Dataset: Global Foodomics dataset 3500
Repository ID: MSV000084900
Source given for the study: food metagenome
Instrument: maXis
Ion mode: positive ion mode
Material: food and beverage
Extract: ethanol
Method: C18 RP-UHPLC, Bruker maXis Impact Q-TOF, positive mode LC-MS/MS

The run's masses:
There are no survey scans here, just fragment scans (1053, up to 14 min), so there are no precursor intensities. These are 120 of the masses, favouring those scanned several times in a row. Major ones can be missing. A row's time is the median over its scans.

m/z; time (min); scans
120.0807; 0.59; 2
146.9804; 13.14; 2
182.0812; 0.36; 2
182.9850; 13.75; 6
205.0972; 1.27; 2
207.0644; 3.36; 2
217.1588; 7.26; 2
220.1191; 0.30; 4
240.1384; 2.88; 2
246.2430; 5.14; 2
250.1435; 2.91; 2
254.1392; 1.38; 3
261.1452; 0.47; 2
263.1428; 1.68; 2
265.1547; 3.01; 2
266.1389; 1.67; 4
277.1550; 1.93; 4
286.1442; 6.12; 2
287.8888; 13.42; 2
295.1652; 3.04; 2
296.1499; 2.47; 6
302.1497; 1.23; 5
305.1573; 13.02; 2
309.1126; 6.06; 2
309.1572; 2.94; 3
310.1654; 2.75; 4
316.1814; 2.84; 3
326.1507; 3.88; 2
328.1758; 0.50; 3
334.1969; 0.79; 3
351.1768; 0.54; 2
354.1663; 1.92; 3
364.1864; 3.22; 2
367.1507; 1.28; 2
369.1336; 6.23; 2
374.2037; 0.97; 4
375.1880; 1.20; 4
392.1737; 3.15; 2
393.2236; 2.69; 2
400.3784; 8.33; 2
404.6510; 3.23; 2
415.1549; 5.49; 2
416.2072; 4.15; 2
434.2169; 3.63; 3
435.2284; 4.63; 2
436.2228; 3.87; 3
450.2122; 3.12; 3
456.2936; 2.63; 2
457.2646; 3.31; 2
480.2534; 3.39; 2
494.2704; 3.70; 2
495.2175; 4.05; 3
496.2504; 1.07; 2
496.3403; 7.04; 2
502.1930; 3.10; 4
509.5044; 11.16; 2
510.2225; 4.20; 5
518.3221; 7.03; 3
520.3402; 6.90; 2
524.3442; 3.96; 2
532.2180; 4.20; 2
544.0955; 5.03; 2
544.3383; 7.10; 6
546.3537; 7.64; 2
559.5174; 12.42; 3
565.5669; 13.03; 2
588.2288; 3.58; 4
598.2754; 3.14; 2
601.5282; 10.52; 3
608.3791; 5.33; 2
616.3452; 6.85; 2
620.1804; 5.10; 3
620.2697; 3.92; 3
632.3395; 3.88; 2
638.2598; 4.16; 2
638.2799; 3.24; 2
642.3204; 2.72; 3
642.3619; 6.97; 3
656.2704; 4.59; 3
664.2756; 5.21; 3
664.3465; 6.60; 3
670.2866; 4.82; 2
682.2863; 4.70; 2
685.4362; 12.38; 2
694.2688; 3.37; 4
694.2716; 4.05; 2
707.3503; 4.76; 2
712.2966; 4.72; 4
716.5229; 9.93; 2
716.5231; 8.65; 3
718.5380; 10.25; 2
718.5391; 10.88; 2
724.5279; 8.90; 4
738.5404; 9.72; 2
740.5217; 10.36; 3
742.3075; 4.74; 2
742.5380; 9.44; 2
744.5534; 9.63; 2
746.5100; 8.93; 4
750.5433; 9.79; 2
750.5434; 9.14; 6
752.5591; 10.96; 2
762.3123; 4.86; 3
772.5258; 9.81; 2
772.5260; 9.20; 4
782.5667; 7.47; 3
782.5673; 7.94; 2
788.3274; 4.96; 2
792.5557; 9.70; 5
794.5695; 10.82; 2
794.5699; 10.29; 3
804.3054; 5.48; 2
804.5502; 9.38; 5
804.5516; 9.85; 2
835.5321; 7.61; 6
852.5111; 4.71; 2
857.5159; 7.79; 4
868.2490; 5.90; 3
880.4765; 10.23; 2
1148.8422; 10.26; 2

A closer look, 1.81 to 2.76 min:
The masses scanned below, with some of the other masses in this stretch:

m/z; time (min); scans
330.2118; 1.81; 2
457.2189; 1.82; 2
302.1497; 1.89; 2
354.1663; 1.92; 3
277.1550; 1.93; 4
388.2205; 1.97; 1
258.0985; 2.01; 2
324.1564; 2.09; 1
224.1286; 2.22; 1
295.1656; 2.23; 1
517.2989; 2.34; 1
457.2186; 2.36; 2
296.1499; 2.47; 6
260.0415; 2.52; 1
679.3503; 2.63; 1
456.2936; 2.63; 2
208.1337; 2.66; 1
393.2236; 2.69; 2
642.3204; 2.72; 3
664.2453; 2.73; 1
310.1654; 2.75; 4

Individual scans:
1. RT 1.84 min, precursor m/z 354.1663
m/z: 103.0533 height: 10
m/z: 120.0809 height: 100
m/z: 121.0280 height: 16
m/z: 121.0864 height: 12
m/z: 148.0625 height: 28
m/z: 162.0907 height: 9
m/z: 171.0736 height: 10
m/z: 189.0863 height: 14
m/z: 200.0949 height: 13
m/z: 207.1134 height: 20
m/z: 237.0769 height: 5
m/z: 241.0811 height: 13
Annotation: Likely formula C16H23N3O6 ([M+H]+, ion C16H24N3O6+). Estimated probability 0.96. Class: Polypeptides.
Assigned peaks:
103.0533 C8H7+
120.0809 C8H10N+
121.0280 C7H5O2+
148.0625 C8H8N2O+•
162.0907 C10H12NO+
189.0863 C7H13N2O4+
200.0949 C12H12N2O+•
207.1134 C11H15N2O2+
241.0811 C10H13N2O5+
Possible structures for C16H23N3O6 [M+H]+ (probability):
Ser-Phe-Thr, CC(O)C(NC(=O)C(Cc1ccccc1)NC(=O)C(N)CO)C(=O)O, p=7%
Phe-Ser-Thr, CC(O)C(NC(=O)C(CO)NC(=O)C(N)Cc1ccccc1)C(=O)O, p=6%
other, p=87%

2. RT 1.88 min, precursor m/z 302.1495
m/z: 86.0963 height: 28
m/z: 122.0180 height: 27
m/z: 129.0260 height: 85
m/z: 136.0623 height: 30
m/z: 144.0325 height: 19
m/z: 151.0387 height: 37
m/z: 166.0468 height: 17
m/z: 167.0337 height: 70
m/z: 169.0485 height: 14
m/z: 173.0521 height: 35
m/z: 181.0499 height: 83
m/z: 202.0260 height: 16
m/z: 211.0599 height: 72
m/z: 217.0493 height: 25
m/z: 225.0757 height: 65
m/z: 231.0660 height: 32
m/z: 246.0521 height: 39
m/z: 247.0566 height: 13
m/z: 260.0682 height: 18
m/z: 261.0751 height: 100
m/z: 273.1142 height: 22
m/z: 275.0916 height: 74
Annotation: Small ions: 86.0963 C5H12N+. No formula scored well. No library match.

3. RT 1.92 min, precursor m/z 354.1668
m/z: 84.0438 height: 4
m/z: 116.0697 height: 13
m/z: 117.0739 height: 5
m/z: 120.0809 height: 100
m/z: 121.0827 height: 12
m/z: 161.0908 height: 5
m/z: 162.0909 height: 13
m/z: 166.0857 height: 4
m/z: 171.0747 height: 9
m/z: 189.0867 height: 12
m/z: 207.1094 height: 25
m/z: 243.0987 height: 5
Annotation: Likely formula C16H23N3O6 ([M+H]+, ion C16H24N3O6+). Estimated probability 0.98. Class: Polypeptides.
Assigned peaks:
84.0438 C4H6NO+
116.0697 C5H10NO2+
120.0809 C8H10N+
162.0909 C10H12NO+
166.0857 C9H12NO2+
189.0867 C7H13N2O4+
Possible structures for C16H23N3O6 [M+H]+ (probability):
Ser-Phe-Thr, CC(O)C(NC(=O)C(Cc1ccccc1)NC(=O)C(N)CO)C(=O)O, p=7%
Phe-Ser-Thr, CC(O)C(NC(=O)C(CO)NC(=O)C(N)Cc1ccccc1)C(=O)O, p=6%
other, p=87%

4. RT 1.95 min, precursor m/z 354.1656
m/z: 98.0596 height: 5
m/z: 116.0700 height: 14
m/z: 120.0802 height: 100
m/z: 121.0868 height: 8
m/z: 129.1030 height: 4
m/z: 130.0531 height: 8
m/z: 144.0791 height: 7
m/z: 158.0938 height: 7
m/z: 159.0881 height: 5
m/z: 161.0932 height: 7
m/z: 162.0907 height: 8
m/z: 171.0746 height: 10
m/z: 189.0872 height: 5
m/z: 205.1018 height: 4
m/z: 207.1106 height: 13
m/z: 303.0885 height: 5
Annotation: Likely formula C16H23N3O6 ([M+H]+, ion C16H24N3O6+). Estimated probability 0.96. Class: Polypeptides.
Assigned peaks:
98.0596 C5H8NO+
116.0700 C5H10NO2+
120.0802 C8H10N+
121.0868 C5H13O3+
129.1030 C6H13N2O+
162.0907 C10H12NO+
189.0872 C7H13N2O4+
Possible structures for C16H23N3O6 [M+H]+ (probability):
Ser-Phe-Thr, CC(O)C(NC(=O)C(Cc1ccccc1)NC(=O)C(N)CO)C(=O)O, p=7%
Phe-Ser-Thr, CC(O)C(NC(=O)C(CO)NC(=O)C(N)Cc1ccccc1)C(=O)O, p=6%
other, p=87%

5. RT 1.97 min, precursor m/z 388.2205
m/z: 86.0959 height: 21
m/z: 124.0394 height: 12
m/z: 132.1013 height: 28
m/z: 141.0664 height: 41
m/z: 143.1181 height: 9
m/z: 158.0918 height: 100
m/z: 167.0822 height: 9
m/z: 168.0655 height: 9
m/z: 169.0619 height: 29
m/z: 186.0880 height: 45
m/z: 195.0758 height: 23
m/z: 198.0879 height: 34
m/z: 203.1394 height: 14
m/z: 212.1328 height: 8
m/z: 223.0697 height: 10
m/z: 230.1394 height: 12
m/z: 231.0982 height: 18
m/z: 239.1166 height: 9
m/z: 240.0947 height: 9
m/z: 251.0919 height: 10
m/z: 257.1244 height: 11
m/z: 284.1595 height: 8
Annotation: Small ions: 168.0655 C8H10NO3+, 158.0918 C6H12N3O2+, 143.1181 C7H15N2O+, 141.0664 C6H9N2O2+, 124.0394 C6H6NO2+, 86.0959 C5H12N+. No formula scored well. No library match.

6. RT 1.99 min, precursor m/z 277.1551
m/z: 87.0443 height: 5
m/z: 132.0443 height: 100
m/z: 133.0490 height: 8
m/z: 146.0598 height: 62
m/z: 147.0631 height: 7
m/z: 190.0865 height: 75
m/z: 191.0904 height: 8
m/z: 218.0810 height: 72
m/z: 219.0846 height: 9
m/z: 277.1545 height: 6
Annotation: Ion formula probably C15H21N2O3+. Estimated probability 0.81.
Assigned peaks:
87.0443 C4H7O2+
132.0443 C8H6NO+
146.0598 C9H8NO+
190.0865 C11H12NO2+ (loss of C4H9NO)
218.0810 C12H12NO3+ (loss of C3H9N)
277.1545 C15H21N2O3+ (precursor)
Possible structures for C15H21N2O3 [M]+ (probability):
C[N+](C)(C)CCOC(=O)CC1C(=O)Nc2ccccc21 (in silico), p=13%
other, p=87%

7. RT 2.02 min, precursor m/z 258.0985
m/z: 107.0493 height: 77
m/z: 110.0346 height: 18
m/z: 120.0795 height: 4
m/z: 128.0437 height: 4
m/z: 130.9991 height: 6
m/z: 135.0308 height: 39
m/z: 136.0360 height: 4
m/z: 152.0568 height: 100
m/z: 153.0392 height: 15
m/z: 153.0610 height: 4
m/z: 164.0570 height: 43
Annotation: Likely formula C12H11N5O2 ([M+H]+, ion C12H12N5O2+). Estimated probability 0.98. Class: Imidazopyrimidines.
Assigned peaks:
107.0493 C7H7O+
110.0346 C4H4N3O+
135.0308 C5H3N4O+
152.0568 C5H6N5O+
164.0570 C6H6N5O+ (loss of C6H6O)
Possible structures for C12H11N5O2 [M+H]+ (probability):
2-[(4-hydroxyphenyl)methylamino]-1,7-dihydropurin-6-one, O=c1[nH]c(NCc2ccc(O)cc2)nc2nc[nH]c12, p=48%
other, p=52%

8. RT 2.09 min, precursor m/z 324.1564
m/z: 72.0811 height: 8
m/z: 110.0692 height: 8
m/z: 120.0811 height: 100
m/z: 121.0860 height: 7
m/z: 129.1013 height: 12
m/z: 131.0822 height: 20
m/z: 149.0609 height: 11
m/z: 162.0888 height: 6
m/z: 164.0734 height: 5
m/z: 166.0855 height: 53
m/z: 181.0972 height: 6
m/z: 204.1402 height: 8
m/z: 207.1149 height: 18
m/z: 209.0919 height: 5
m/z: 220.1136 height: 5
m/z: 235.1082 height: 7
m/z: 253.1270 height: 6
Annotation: [M+H]+ of C15H21N3O5; probably Ala-Ser-Phe, CC(N)C(=O)NC(CO)C(=O)NC(Cc1ccccc1)C(=O)O or a near isomer. Estimated probability 0.74.
Assigned peaks:
72.0811 C4H10N+
120.0811 C8H10N+
129.1013 C6H13N2O+
131.0822 C5H11N2O2+
166.0855 C9H12NO2+
181.0972 C9H13N2O2+
209.0919 C10H13N2O3+
235.1082 C12H15N2O3+ (loss of C3H7NO2)

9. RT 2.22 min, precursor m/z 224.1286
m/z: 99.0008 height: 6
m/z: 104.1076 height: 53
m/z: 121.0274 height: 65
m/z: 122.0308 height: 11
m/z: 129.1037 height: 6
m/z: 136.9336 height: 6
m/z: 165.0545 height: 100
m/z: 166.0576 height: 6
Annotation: Ion formula probably C12H18NO3+. This spectrum alone may not be enough to confirm it. Estimated probability 0.74.
Assigned peaks:
104.1076 C5H14NO+
165.0545 C9H9O3+ (loss of C3H9N)

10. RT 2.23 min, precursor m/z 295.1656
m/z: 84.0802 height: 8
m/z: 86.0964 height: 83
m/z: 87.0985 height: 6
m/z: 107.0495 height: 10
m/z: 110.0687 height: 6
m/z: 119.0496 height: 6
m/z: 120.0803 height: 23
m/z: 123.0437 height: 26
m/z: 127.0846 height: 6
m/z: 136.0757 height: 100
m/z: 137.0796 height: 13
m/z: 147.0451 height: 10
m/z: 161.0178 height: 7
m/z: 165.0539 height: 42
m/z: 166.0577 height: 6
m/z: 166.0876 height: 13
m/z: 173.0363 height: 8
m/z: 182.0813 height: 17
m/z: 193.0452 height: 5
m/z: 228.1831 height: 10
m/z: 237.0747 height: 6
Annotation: [M+H]+ of C15H22N2O4; probably H-Leu-Tyr-OH, CC(C)CC(N)C(=O)NC(Cc1ccc(O)cc1)C(=O)O or a near isomer. Estimated probability 0.89. Class: Carboxylic acids and derivatives.
Assigned peaks:
84.0802 C5H10N+
86.0964 C5H12N+
107.0495 C7H7O+
119.0496 C8H7O+
120.0803 C8H10N+
123.0437 C7H7O2+
136.0757 C8H10NO+
165.0539 C9H9O3+
182.0813 C9H12NO3+
Possible structures for C15H22N2O4 [M+H]+ (probability):
H-Leu-Tyr-OH, CC(C)CC(N)C(=O)NC(Cc1ccc(O)cc1)C(=O)O, p=28%
Ile-Tyr, CCC(C)C(N)C(=O)NC(Cc1ccc(O)cc1)C(=O)O, p=9%
other, p=63%

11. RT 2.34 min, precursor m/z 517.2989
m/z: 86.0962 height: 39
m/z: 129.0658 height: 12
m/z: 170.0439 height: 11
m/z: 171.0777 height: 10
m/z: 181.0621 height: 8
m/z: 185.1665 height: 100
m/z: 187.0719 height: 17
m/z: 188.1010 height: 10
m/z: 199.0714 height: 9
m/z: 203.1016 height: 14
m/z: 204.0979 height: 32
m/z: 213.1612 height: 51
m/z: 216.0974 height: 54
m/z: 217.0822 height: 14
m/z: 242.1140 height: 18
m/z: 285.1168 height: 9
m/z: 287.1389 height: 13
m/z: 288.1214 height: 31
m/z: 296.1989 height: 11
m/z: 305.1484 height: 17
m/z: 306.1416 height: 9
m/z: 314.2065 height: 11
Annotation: Likely formula C22H40N6O8 ([M+H]+, ion C22H41N6O8+). Estimated probability 0.96. Class: Carboxylic acids and derivatives.
Assigned peaks:
86.0962 C5H12N+
129.0658 C5H9N2O2+
170.0439 C7H8NO4+
199.0714 C8H11N2O4+
204.0979 C7H14N3O4+
216.0974 C8H14N3O4+
217.0822 C8H13N2O5+
242.1140 C10H16N3O4+
288.1214 C13H20O7+•
296.1989 C17H28O4+•
306.1416 C10H20N5O6+
314.2065 C15H28N3O4+

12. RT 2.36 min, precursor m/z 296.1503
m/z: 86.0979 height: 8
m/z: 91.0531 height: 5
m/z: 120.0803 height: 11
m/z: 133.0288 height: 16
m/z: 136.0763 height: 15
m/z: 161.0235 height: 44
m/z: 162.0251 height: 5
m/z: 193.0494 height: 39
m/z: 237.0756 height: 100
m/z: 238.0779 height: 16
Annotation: Tentatively COc1cc(C=CC(=O)OCC[N+](C)(C)C)cc(O)c1O (C15H22NO5, [M]+). Estimated probability 0.66. Class: Cinnamic acids and derivatives.
Assigned peaks:
120.0803 C8H10N+
133.0288 C8H5O2+
136.0763 C8H10NO+
161.0235 C9H5O3+
193.0494 C10H9O4+
237.0756 C12H13O5+ (loss of C3H9N)
Possible structures for C15H22NO5 [M]+ (probability):
COc1cc(C=CC(=O)OCC[N+](C)(C)C)cc(O)c1O, p=66%
other, p=34%

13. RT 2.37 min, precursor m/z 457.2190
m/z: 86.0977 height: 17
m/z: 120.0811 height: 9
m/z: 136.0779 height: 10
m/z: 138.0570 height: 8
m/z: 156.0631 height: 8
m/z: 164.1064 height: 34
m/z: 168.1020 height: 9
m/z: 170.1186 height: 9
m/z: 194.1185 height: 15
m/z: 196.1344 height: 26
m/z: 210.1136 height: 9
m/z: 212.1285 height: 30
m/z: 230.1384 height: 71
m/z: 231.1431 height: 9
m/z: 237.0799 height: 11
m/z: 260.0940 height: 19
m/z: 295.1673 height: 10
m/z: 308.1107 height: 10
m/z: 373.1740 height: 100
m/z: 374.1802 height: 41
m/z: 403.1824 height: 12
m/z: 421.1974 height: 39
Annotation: Likely formula C21H32N2O9 ([M+H]+, ion C21H33N2O9+). Estimated probability 0.94. Class: Carboxylic acids and derivatives.
Assigned peaks:
120.0811 C8H10N+
164.1064 C10H14NO+
168.1020 C9H14NO2+
194.1185 C11H16NO2+
212.1285 C11H18NO3+
230.1384 C11H20NO4+
373.1740 C17H27NO8+•
403.1824 C18H29NO9+•
421.1974 C21H29N2O7+ (loss of 2 H2O)

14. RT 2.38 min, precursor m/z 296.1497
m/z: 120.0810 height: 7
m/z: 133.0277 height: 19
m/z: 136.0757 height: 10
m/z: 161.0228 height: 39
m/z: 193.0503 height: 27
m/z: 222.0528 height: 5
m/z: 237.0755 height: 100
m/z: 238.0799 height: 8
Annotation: Tentatively COc1cc(C=CC(=O)OCC[N+](C)(C)C)cc(O)c1O (C15H22NO5, [M]+). Estimated probability 0.67. Class: Cinnamic acids and derivatives.
Assigned peaks:
120.0810 C8H10N+
133.0277 C8H5O2+
136.0757 C8H10NO+
161.0228 C9H5O3+
193.0503 C10H9O4+
237.0755 C12H13O5+ (loss of C3H9N)
Possible structures for C15H22NO5 [M]+ (probability):
COc1cc(C=CC(=O)OCC[N+](C)(C)C)cc(O)c1O, p=67%
other, p=33%

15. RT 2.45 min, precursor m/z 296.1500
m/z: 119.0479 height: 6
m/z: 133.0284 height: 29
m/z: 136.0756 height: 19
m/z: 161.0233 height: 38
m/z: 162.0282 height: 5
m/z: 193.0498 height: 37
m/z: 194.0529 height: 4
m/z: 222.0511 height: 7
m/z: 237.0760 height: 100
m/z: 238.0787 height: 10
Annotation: Tentatively COc1cc(C=CC(=O)OCC[N+](C)(C)C)cc(O)c1O (C15H22NO5, [M]+). Estimated probability 0.67. Class: Cinnamic acids and derivatives.
Assigned peaks:
133.0284 C8H5O2+
136.0756 C8H10NO+
161.0233 C9H5O3+
193.0498 C10H9O4+
237.0760 C12H13O5+ (loss of C3H9N)
Possible structures for C15H22NO5 [M]+ (probability):
COc1cc(C=CC(=O)OCC[N+](C)(C)C)cc(O)c1O, p=67%
other, p=33%

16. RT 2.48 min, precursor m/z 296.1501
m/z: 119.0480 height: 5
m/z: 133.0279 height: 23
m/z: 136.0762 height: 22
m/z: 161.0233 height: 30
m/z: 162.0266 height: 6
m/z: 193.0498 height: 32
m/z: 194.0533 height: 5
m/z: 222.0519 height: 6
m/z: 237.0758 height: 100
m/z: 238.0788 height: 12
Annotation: Tentatively COc1cc(C=CC(=O)OCC[N+](C)(C)C)cc(O)c1O (C15H22NO5, [M]+). Estimated probability 0.67. Class: Cinnamic acids and derivatives.
Assigned peaks:
133.0279 C8H5O2+
136.0762 C8H10NO+
161.0233 C9H5O3+
193.0498 C10H9O4+
237.0758 C12H13O5+ (loss of C3H9N)
Possible structures for C15H22NO5 [M]+ (probability):
COc1cc(C=CC(=O)OCC[N+](C)(C)C)cc(O)c1O, p=67%
other, p=33%

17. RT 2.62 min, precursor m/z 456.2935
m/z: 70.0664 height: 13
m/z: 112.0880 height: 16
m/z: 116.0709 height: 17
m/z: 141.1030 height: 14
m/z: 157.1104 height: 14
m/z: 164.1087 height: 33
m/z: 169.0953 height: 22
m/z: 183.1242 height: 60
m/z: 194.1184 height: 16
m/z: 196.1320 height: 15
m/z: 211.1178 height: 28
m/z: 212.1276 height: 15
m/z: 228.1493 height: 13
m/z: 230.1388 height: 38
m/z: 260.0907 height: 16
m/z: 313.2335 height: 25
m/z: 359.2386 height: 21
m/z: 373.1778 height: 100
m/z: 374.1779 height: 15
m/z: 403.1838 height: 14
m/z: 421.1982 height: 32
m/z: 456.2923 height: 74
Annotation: Likely formula C20H37N7O5 ([M+H]+, ion C20H38N7O5+). Estimated probability 0.93. Class: Polypeptides.
Assigned peaks:
116.0709 C5H10NO2+
141.1030 C7H13N2O+
169.0953 C6H11N5O+•
183.1242 C8H15N4O+
194.1184 C11H16NO2+
196.1320 C9H16N4O+•
211.1178 C7H13N7O+•
212.1276 C11H18NO3+
228.1493 C14H18N3+
230.1388 C11H20NO4+
313.2335 C14H29N6O2+
456.2923 C20H38N7O5+ (precursor)
Possible structures for C20H37N7O5 [M+H]+ (probability):
CCC(C)C(NC(=O)C(C)NC(=O)C(N)CCCNC(=N)N)C(=O)N1CCCC1C(=O)O (in silico), p=8%
CC(C)CC(NC(=O)C(C)NC(=O)C(N)CCCNC(=N)N)C(=O)N1CCCC1C(=O)O (in silico), p=3%
other, p=89%

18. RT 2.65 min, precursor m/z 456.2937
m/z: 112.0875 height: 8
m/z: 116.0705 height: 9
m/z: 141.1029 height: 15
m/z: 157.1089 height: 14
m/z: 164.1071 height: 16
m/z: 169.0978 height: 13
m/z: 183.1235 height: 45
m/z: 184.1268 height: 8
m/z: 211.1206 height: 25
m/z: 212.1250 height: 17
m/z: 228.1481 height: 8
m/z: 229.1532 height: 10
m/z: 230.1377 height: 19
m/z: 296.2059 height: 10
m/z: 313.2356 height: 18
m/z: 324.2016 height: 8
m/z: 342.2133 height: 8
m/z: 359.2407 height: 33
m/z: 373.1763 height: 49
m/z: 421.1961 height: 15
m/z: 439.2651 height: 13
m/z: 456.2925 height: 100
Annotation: Likely formula C20H37N7O5 ([M+H]+, ion C20H38N7O5+). Estimated probability 0.93. Class: Polypeptides.
Assigned peaks:
112.0875 C5H10N3+
116.0705 C5H10NO2+
141.1029 C7H13N2O+
157.1089 C6H13N4O+
164.1071 C10H14NO+
169.0978 C8H13N2O2+
183.1235 C8H15N4O+
211.1206 C11H17NO3+•
313.2356 C14H29N6O2+
342.2133 C15H28N5O4+
359.2407 C15H31N6O4+ (loss of C5H7NO)
439.2651 C20H35N6O5+ (loss of NH3)
456.2925 C20H38N7O5+ (precursor)
Possible structures for C20H37N7O5 [M+H]+ (probability):
CCC(C)C(NC(=O)C(C)NC(=O)C(N)CCCNC(=N)N)C(=O)N1CCCC1C(=O)O (in silico), p=8%
CC(C)CC(NC(=O)C(C)NC(=O)C(N)CCCNC(=N)N)C(=O)N1CCCC1C(=O)O (in silico), p=3%
other, p=89%

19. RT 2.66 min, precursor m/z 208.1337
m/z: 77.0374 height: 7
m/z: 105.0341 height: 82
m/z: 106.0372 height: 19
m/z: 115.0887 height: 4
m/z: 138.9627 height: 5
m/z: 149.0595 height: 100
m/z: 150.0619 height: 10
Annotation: Likely formula C12H18NO2 ([M]+, ion C12H18NO2+). Estimated probability 0.92. Class: Benzene and substituted derivatives.
Assigned peaks:
105.0341 C7H5O+
149.0595 C9H9O2+ (loss of C3H9N)
Possible structures for C12H18NO2 [M]+ (probability):
Benzoylcholine, C[N+](C)(C)CCOC(=O)c1ccccc1, p=33%
other, p=67%

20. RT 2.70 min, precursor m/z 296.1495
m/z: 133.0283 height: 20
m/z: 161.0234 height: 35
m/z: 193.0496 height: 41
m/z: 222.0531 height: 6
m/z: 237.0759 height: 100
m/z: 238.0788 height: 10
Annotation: Tentatively COc1cc(C=CC(=O)OCC[N+](C)(C)C)cc(O)c1O (C15H22NO5, [M]+). Estimated probability 0.68. Class: Cinnamic acids and derivatives.
Assigned peaks:
133.0283 C8H5O2+
161.0234 C9H5O3+
193.0496 C10H9O4+
237.0759 C12H13O5+ (loss of C3H9N)
Possible structures for C15H22NO5 [M]+ (probability):
COc1cc(C=CC(=O)OCC[N+](C)(C)C)cc(O)c1O, p=68%
other, p=32%

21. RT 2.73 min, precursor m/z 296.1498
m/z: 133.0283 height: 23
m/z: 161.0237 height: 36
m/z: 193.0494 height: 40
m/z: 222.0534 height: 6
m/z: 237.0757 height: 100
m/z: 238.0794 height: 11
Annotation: Tentatively COc1cc(C=CC(=O)OCC[N+](C)(C)C)cc(O)c1O (C15H22NO5, [M]+). Estimated probability 0.68. Class: Cinnamic acids and derivatives.
Assigned peaks:
133.0283 C8H5O2+
161.0237 C9H5O3+
193.0494 C10H9O4+
237.0757 C12H13O5+ (loss of C3H9N)
Possible structures for C15H22NO5 [M]+ (probability):
COc1cc(C=CC(=O)OCC[N+](C)(C)C)cc(O)c1O, p=68%
other, p=32%

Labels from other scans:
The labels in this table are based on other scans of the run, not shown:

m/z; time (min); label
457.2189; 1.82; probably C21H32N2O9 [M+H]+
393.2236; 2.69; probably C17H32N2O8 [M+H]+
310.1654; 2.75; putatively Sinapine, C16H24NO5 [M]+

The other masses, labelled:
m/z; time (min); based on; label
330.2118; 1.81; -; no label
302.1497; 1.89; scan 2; no label
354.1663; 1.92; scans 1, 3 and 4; probably C16H23N3O6 [M+H]+
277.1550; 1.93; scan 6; tentatively C15H21N2O3+
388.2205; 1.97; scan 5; no label
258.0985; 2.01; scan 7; probably C12H11N5O2 [M+H]+
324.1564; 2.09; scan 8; likely Ala-Ser-Phe or an isomer, C15H21N3O5 [M+H]+
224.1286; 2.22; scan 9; tentatively C12H18NO3+
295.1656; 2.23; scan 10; likely H-Leu-Tyr-OH or an isomer, C15H22N2O4 [M+H]+
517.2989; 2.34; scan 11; probably C22H40N6O8 [M+H]+
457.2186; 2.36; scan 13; probably C21H32N2O9 [M+H]+
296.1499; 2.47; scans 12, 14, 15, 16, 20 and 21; tentatively COc1cc(C=CC(=O)OCC[N+](C)(C)C)cc(O)c1O, C15H22NO5 [M]+
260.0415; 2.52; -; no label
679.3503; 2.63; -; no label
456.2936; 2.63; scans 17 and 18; probably C20H37N7O5 [M+H]+
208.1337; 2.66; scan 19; probably C12H18NO2 [M]+
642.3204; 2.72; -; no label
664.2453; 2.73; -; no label